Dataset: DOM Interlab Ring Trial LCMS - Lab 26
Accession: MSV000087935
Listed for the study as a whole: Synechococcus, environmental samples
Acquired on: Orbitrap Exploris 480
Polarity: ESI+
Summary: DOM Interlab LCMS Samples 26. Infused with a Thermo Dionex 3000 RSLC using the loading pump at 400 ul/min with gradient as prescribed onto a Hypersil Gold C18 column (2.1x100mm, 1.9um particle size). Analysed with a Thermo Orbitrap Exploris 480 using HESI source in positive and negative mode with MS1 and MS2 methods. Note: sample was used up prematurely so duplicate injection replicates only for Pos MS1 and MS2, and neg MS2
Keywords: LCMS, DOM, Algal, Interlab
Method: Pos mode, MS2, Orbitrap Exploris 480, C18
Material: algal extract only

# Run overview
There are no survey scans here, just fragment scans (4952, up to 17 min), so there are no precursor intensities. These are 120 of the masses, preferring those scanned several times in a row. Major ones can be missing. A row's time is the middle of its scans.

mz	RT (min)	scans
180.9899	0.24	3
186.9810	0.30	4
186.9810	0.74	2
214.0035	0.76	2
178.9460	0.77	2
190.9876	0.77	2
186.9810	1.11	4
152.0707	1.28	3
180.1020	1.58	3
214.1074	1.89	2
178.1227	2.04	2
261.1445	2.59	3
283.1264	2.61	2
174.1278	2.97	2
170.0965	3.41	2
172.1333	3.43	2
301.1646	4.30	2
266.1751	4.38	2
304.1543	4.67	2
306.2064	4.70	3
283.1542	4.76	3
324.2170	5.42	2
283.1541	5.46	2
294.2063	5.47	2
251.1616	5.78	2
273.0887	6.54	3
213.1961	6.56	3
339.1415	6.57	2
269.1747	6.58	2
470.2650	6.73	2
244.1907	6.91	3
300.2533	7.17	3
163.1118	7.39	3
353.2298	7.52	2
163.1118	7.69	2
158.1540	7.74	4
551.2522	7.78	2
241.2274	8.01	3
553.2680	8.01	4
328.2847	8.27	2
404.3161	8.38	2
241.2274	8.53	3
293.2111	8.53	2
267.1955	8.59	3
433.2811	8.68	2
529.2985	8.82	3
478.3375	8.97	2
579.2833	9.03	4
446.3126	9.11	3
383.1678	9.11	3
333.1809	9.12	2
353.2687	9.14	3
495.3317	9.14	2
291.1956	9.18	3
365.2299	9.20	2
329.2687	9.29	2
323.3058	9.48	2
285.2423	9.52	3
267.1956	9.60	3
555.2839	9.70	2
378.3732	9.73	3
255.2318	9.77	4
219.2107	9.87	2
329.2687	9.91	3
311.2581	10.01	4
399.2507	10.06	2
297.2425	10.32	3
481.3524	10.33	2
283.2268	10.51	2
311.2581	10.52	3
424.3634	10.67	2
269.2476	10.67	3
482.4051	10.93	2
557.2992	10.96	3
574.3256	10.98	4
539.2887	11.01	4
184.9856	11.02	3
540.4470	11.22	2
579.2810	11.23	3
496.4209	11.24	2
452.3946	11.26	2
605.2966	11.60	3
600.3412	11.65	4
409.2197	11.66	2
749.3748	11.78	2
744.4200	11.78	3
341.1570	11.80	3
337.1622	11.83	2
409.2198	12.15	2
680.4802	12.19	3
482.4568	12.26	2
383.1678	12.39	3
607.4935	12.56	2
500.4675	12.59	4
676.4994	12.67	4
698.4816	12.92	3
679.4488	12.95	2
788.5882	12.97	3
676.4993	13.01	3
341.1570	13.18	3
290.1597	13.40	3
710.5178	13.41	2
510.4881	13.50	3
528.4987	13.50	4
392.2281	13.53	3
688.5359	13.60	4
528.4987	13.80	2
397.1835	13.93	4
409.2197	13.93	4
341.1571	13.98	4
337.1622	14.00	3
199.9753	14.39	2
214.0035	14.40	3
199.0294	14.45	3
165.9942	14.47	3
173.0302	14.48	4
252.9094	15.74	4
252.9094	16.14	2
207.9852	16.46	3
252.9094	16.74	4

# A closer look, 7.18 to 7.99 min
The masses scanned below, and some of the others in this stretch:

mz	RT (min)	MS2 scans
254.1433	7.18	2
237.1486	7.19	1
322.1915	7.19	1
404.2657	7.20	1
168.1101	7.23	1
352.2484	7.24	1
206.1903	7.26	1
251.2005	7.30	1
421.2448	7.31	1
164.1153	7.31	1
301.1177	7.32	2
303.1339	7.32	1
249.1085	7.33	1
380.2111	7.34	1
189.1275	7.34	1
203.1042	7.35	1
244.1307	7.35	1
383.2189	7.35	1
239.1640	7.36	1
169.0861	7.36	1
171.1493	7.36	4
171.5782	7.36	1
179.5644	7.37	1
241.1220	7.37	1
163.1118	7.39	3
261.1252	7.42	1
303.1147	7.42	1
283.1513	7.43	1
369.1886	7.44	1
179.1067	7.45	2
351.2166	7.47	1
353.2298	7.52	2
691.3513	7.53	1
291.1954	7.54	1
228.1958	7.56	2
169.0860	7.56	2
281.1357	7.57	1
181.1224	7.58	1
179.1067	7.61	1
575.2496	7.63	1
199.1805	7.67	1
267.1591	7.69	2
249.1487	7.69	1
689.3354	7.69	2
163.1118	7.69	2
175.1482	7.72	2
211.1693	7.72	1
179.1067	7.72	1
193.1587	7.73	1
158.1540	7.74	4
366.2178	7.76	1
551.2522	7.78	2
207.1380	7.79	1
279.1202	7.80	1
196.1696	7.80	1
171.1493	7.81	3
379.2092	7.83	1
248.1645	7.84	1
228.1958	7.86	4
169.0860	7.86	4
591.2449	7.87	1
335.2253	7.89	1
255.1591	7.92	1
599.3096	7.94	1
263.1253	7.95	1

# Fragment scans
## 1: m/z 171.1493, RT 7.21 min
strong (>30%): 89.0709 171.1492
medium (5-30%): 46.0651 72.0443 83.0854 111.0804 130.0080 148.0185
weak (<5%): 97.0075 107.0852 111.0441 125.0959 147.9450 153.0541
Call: Assigned ions: 111.0804 C7H11O+, 89.0709 C3H9N2O+, 72.0443 C3H6NO+, 46.0651 C2H8N+. Ion C9H19N2O+, likely [M+H]+ of C9H18N2O; structure open. (p = 0.97).
Candidates for C9H18N2O [M+H]+, with the chance of each:
  0.44 3-Cyclohexyl-1,1-dimethylurea, CN(C)C(=O)NC1CCCCC1
  0.56 something else

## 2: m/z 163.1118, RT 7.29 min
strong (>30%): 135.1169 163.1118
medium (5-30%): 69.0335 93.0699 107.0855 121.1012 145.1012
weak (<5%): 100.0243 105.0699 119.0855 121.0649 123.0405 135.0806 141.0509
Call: Ion formula C11H15O+; adduct and structure open. (p = 1.00)

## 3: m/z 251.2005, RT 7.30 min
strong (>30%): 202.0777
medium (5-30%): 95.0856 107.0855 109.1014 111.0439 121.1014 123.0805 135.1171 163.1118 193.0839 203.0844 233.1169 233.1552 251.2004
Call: Ion C16H27O2+, likely [M+H]+ of C16H26O2; structure open. Some main peaks are unassigned, so the spectrum may be mixed.

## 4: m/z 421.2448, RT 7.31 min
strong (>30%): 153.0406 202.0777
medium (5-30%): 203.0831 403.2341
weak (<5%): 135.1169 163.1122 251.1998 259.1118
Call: Candidate ion formulas, none certain: C21H33N4O5+ 0.73. Top candidate: [M+H]+ of C21H32N4O5. If C21H33N4O5+: assigned ions: 403.2341 C21H31N4O4+, 259.1118 C19H15O+, 251.1998 C16H27O2+, 153.0406 C5H5N4O2+.

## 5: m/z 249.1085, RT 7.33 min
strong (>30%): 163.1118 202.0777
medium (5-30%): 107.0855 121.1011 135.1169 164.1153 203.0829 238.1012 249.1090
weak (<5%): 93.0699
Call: By mass alone: 163.1118 C11H15O+, 135.1169 C10H15+, 121.1011 C9H13+, 107.0855 C8H11+.

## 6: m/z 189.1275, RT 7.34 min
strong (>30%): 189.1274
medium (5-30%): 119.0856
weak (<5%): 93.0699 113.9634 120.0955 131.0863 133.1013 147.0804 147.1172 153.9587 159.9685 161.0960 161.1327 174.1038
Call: Ion formula C13H17O+; adduct and structure open. (p = 0.93).
Candidates for C13H16O [M+H]+, with the chance of each:
  0.17 3,4-dimethyl-2,5-bis(prop-1-enyl)cyclopenta-2,4-dien-1-one, CC=CC1=C(C)C(C)=C(C=CC)C1=O
  0.14 C=C1C(C)C2C=CC=CC(C2=O)C1C
  0.09 9-methylidenetricyclo[6.2.2.01,6]dodec-5-en-4-one, C=C1CC23CCC(=O)C=C2CC1CC3
  0.60 something else

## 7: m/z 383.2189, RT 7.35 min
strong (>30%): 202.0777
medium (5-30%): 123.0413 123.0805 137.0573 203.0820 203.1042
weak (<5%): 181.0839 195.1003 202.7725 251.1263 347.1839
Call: Tentative composition C22H32NaO4+. This ion alone may not settle the call.

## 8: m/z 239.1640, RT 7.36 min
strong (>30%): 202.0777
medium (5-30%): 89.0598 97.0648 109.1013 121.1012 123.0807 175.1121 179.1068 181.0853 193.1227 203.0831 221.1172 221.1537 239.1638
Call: Assigned product ions: 221.1537 C14H21O2+, 179.1068 C11H15O2+, 123.0807 C8H11O+. Ion C14H23O3+, likely [M+H]+ of C14H22O3; structure open. Some main peaks are unassigned, so the spectrum may be mixed.

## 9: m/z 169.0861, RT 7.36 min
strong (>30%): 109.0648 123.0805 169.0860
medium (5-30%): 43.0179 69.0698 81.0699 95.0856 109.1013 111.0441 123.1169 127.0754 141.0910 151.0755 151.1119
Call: Ion formula C9H13O3+; adduct and structure open. (p = 1.00)

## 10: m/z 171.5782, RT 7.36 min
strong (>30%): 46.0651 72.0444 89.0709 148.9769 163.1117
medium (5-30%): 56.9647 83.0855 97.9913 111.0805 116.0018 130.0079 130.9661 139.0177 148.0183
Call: No annotation.

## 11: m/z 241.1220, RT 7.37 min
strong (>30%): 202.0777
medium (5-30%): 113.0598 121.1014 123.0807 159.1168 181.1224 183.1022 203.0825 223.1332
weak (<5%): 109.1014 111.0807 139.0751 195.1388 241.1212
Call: Candidate ion formulas, none certain: C16H17O2+ 0.79. If C16H17O2+: fragments: 159.1168 C12H15+, 123.0807 C8H11O+, 121.1014 C9H13+, 113.0598 C6H9O2+.

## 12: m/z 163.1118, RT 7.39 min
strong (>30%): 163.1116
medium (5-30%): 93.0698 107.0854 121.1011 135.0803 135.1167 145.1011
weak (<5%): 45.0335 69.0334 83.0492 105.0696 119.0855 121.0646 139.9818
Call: Assigned ions: 145.1011 C11H13+, 135.1167 C10H15+, 135.0803 C9H11O+, 121.1011 C9H13+, 107.0854 C8H11+, 93.0698 C7H9+. Ion formula C11H15O+; adduct and structure open. (p = 1.00)

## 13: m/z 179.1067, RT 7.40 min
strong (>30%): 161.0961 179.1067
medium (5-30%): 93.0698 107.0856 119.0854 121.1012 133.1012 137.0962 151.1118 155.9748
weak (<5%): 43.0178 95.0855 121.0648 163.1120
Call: Assigned ions: 161.0961 C11H13O+, 151.1118 C10H15O+, 137.0962 C9H13O+, 133.1012 C10H13+, 119.0854 C9H11+, 107.0856 C8H11+. Ion formula C11H15O2+; adduct and structure open. (p = 1.00)

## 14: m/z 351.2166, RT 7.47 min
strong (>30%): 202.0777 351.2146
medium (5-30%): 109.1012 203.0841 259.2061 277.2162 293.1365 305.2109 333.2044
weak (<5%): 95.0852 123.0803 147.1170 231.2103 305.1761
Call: Neutral losses: CH2O2 to 305.2109. Peaks explained: 305.2109 C19H29O3+, 259.2061 C18H27O+, 109.1012 C8H13+. Ion formula C20H31O5+; adduct and structure open.

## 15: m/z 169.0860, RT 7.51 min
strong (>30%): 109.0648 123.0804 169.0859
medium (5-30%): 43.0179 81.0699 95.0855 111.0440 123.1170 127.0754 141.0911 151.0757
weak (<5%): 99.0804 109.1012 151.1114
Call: Ion formula C9H13O3+; adduct and structure open. (p = 1.00)

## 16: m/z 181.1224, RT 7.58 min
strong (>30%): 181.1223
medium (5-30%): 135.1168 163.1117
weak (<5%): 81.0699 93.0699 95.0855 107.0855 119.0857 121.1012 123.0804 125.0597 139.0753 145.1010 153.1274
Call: Putatively Dihydroactinidiolide (C11H16O2, [M+H]+): CC1(C)CCCC2(C)OC(=O)C=C12 Stereochemistry is not determined. Compound class: Benzofurans.

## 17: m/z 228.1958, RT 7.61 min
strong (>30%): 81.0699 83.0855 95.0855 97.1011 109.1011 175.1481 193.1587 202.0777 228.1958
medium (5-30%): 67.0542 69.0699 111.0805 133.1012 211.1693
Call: Ion formula C13H26NO2+; adduct and structure open. (p = 1.00) Likely class: Fatty Acyls.

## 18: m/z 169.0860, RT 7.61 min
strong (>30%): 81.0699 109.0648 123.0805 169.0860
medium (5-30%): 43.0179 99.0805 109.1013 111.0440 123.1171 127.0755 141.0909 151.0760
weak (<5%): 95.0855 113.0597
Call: Fragments: 123.0805 C8H11O+, 109.0648 C7H9O+. Ion formula C9H13O3+; adduct and structure open. (p = 1.00)

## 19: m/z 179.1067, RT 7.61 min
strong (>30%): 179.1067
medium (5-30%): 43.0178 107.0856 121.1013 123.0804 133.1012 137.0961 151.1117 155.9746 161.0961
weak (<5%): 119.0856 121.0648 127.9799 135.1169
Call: Ion formula C11H15O2+; adduct and structure open. (p = 1.00)

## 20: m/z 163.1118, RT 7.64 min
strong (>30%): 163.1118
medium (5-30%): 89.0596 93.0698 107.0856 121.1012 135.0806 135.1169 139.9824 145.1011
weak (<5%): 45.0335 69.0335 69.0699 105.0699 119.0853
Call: Assigned product ions: 145.1011 C11H13+, 135.1169 C10H15+, 135.0806 C9H11O+, 121.1012 C9H13+, 107.0856 C8H11+, 93.0698 C7H9+. Ion formula C11H15O+; adduct and structure open. (p = 1.00)

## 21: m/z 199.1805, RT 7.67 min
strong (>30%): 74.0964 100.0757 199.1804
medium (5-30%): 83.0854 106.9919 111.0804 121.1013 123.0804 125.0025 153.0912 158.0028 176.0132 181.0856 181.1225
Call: Assigned product ions: 121.1013 C9H13+, 111.0804 C7H11O+, 100.0757 C5H10NO+, 74.0964 C4H12N+. Ion C11H23N2O+, likely [M+H]+ of C11H22N2O; structure open. (p = 0.96). Likely class: Organic carbonic acids and derivatives.
Candidates for C11H22N2O [M+H]+, with the chance of each:
  0.47 3-cyclohexyl-1,1-diethylurea, CCN(CC)C(=O)NC1CCCCC1
  0.53 something else

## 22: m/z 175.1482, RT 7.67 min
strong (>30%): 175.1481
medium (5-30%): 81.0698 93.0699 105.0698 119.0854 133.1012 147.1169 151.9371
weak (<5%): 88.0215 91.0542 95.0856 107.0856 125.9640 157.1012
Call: Ion formula C13H19+; adduct and structure open. (p = 1.00)

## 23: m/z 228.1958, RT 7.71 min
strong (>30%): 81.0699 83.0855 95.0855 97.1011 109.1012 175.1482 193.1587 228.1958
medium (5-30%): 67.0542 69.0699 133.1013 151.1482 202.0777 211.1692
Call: Assigned product ions: 175.1482 C13H19+, 95.0855 C7H11+. Ion formula C13H26NO2+; adduct and structure open. (p = 1.00) Likely class: Fatty Acyls.

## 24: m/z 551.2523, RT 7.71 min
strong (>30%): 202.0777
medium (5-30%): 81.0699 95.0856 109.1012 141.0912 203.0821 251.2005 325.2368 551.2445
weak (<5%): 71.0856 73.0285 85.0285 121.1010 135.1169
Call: C23H37F2N4O9+ fits the precursor's mass; [M+H]+ of C23H36F2N4O9. Structure not assigned.

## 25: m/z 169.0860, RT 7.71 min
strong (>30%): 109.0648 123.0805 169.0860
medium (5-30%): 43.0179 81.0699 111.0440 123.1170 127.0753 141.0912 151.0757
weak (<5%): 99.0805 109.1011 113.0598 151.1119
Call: Fragments: 123.0805 C8H11O+, 109.0648 C7H9O+, 81.0699 C6H9+. Ion formula C9H13O3+; adduct and structure open. (p = 1.00)

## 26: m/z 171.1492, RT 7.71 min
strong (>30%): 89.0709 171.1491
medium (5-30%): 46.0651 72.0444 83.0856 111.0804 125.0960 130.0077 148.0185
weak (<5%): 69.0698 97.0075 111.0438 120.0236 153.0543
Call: Ion C9H19N2O+, likely [M+H]+ of C9H18N2O; structure open. (p = 0.95).
Candidates for C9H18N2O [M+H]+, with the chance of each:
  0.43 3-Cyclohexyl-1,1-dimethylurea, CN(C)C(=O)NC1CCCCC1
  0.57 something else

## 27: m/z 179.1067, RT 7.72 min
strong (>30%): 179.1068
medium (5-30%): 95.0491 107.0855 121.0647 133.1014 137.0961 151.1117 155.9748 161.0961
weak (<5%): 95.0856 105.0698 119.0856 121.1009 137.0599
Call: Assigned product ions: 137.0961 C9H13O+, 133.1014 C10H13+. Ion formula C11H15O2+; adduct and structure open. (p = 1.00)

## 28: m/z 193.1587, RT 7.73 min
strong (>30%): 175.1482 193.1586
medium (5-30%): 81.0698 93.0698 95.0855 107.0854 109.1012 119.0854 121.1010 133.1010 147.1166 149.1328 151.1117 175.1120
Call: Assigned product ions: 175.1482 C13H19+, 133.1010 C10H13+, 119.0854 C9H11+, 95.0855 C7H11+. Ion formula C13H21O+; adduct and structure open. May be an in-source fragment. (p = 1.00)

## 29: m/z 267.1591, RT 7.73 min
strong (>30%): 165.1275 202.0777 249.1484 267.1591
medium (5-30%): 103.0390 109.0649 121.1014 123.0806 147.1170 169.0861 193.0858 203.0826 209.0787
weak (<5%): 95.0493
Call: Assigned ions: 249.1484 C15H21O3+, 193.0858 C11H13O3+, 165.1275 C11H17O+, 103.0390 C4H7O3+. Ion C15H23O4+, likely [M+H]+ of C15H22O4; structure open. (p = 0.92)

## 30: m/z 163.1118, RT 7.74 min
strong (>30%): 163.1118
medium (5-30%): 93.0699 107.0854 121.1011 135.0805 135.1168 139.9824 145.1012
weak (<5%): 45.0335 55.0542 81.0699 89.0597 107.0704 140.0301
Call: Ion formula C11H15O+; adduct and structure open. (p = 1.00)

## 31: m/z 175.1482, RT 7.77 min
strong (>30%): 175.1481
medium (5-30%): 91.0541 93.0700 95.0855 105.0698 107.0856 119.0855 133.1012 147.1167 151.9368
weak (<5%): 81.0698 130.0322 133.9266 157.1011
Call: Ion formula C13H19+; adduct and structure open. (p = 1.00).
Candidates for C13H20O [M+H-H2O]+, with the chance of each:
  0.12 2,5,5-trimethyl-1,3,6,7-tetrahydronaphthalen-2-ol, CC1(O)CC=C2C(=CCCC2(C)C)C1
  0.03 CC1=CC2=CC(O)CC(C)(C)C2CC1 (in silico)
  0.85 something else

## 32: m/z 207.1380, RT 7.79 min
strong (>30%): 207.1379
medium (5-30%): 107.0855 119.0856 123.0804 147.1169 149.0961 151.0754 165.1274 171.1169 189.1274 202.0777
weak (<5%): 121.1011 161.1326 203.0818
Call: Ion formula C13H19O2+; adduct and structure open. (p = 1.00)

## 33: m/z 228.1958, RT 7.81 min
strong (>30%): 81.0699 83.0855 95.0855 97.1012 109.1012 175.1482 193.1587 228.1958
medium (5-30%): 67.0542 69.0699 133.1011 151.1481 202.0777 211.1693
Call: Fragment formulas: 193.1587 C13H21O+, 175.1482 C13H19+, 109.1012 C8H13+, 95.0855 C7H11+, 83.0855 C6H11+, 81.0699 C6H9+. Ion formula C13H26NO2+; adduct and structure open. (p = 1.00) Likely class: Fatty Acyls.

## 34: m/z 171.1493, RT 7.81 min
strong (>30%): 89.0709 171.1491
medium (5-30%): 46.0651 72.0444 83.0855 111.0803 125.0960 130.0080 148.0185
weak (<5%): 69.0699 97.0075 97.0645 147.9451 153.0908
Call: Ion C9H19N2O+, likely [M+H]+ of C9H18N2O; structure open. (p = 0.96).
Candidates for C9H18N2O [M+H]+, with the chance of each:
  0.44 3-Cyclohexyl-1,1-dimethylurea, CN(C)C(=O)NC1CCCCC1
  0.56 something else

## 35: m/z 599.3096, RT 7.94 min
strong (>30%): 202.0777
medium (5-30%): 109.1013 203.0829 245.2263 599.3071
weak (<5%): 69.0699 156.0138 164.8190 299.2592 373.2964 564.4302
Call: By mass alone: 109.1013 C8H13+. Candidate ion formulas, none certain: C31H48KN2O7+ 0.10.

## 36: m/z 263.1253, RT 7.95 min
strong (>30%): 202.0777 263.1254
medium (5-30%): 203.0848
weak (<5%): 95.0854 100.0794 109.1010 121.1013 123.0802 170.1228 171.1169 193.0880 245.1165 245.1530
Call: Tentative composition C13H20NaO4+. This ion alone may not settle the call.

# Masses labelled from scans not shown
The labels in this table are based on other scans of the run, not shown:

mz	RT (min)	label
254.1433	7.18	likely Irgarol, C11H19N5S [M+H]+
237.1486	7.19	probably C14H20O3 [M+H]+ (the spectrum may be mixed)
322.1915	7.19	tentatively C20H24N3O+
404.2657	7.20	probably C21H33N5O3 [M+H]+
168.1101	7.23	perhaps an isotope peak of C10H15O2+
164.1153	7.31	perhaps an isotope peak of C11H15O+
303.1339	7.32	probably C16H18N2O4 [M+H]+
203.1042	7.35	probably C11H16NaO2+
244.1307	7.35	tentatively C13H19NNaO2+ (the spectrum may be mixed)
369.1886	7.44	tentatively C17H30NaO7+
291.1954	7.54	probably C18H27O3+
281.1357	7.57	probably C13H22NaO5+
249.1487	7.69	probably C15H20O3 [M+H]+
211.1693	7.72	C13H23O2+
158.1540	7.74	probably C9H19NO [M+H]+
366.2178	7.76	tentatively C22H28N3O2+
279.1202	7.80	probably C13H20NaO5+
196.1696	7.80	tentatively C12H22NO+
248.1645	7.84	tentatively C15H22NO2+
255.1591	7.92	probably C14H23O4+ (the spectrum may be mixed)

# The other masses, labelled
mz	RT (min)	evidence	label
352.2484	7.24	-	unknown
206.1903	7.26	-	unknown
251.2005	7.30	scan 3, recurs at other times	probably C16H26O2 [M+H]+ (the spectrum may be mixed) (perhaps background, or a peak's tail)
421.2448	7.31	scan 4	unknown
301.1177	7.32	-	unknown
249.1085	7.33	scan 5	unknown
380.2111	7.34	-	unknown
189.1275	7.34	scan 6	C13H17O+
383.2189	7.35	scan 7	tentatively C22H32NaO4+
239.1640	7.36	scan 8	probably C14H22O3 [M+H]+ (the spectrum may be mixed)
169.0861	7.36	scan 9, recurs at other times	C9H13O3+ (perhaps background, or a peak's tail)
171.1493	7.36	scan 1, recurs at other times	probably C9H18N2O [M+H]+ (perhaps background, or a peak's tail)
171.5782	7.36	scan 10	unknown
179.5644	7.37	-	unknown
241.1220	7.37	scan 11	unknown
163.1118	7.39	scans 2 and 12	C11H15O+
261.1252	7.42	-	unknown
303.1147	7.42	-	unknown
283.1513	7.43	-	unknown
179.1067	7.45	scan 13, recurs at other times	C11H15O2+ (perhaps background, or a peak's tail)
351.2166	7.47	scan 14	probably C20H31O5+
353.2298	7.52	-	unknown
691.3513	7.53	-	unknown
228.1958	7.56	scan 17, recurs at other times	C13H26NO2+ (perhaps background, or a peak's tail)
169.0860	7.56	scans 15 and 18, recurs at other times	C9H13O3+ (perhaps background, or a peak's tail)
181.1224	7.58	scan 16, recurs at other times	putatively Dihydroactinidiolide, C11H16O2 [M+H]+ (perhaps background, or a peak's tail)
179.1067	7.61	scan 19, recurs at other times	C11H15O2+ (perhaps background, or a peak's tail)
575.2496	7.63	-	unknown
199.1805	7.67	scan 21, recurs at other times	probably C11H22N2O [M+H]+ (perhaps background, or a peak's tail)
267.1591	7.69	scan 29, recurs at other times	probably C15H22O4 [M+H]+ (perhaps background, or a peak's tail)
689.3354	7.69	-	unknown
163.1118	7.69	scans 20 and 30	C11H15O+
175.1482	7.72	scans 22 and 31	C13H19+
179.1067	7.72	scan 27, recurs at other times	C11H15O2+ (perhaps background, or a peak's tail)
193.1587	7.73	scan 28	C13H21O+
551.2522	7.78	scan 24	probably C23H36F2N4O9 [M+H]+
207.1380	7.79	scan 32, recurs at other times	C13H19O2+ (perhaps background, or a peak's tail)
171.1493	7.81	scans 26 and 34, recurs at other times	probably C9H18N2O [M+H]+ (perhaps background, or a peak's tail)
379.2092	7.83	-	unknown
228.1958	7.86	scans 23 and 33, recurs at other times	C13H26NO2+ (perhaps background, or a peak's tail)
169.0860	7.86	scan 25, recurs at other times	C9H13O3+ (perhaps background, or a peak's tail)
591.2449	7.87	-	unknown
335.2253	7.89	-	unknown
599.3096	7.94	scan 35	unknown
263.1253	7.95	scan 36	tentatively C13H20NaO4+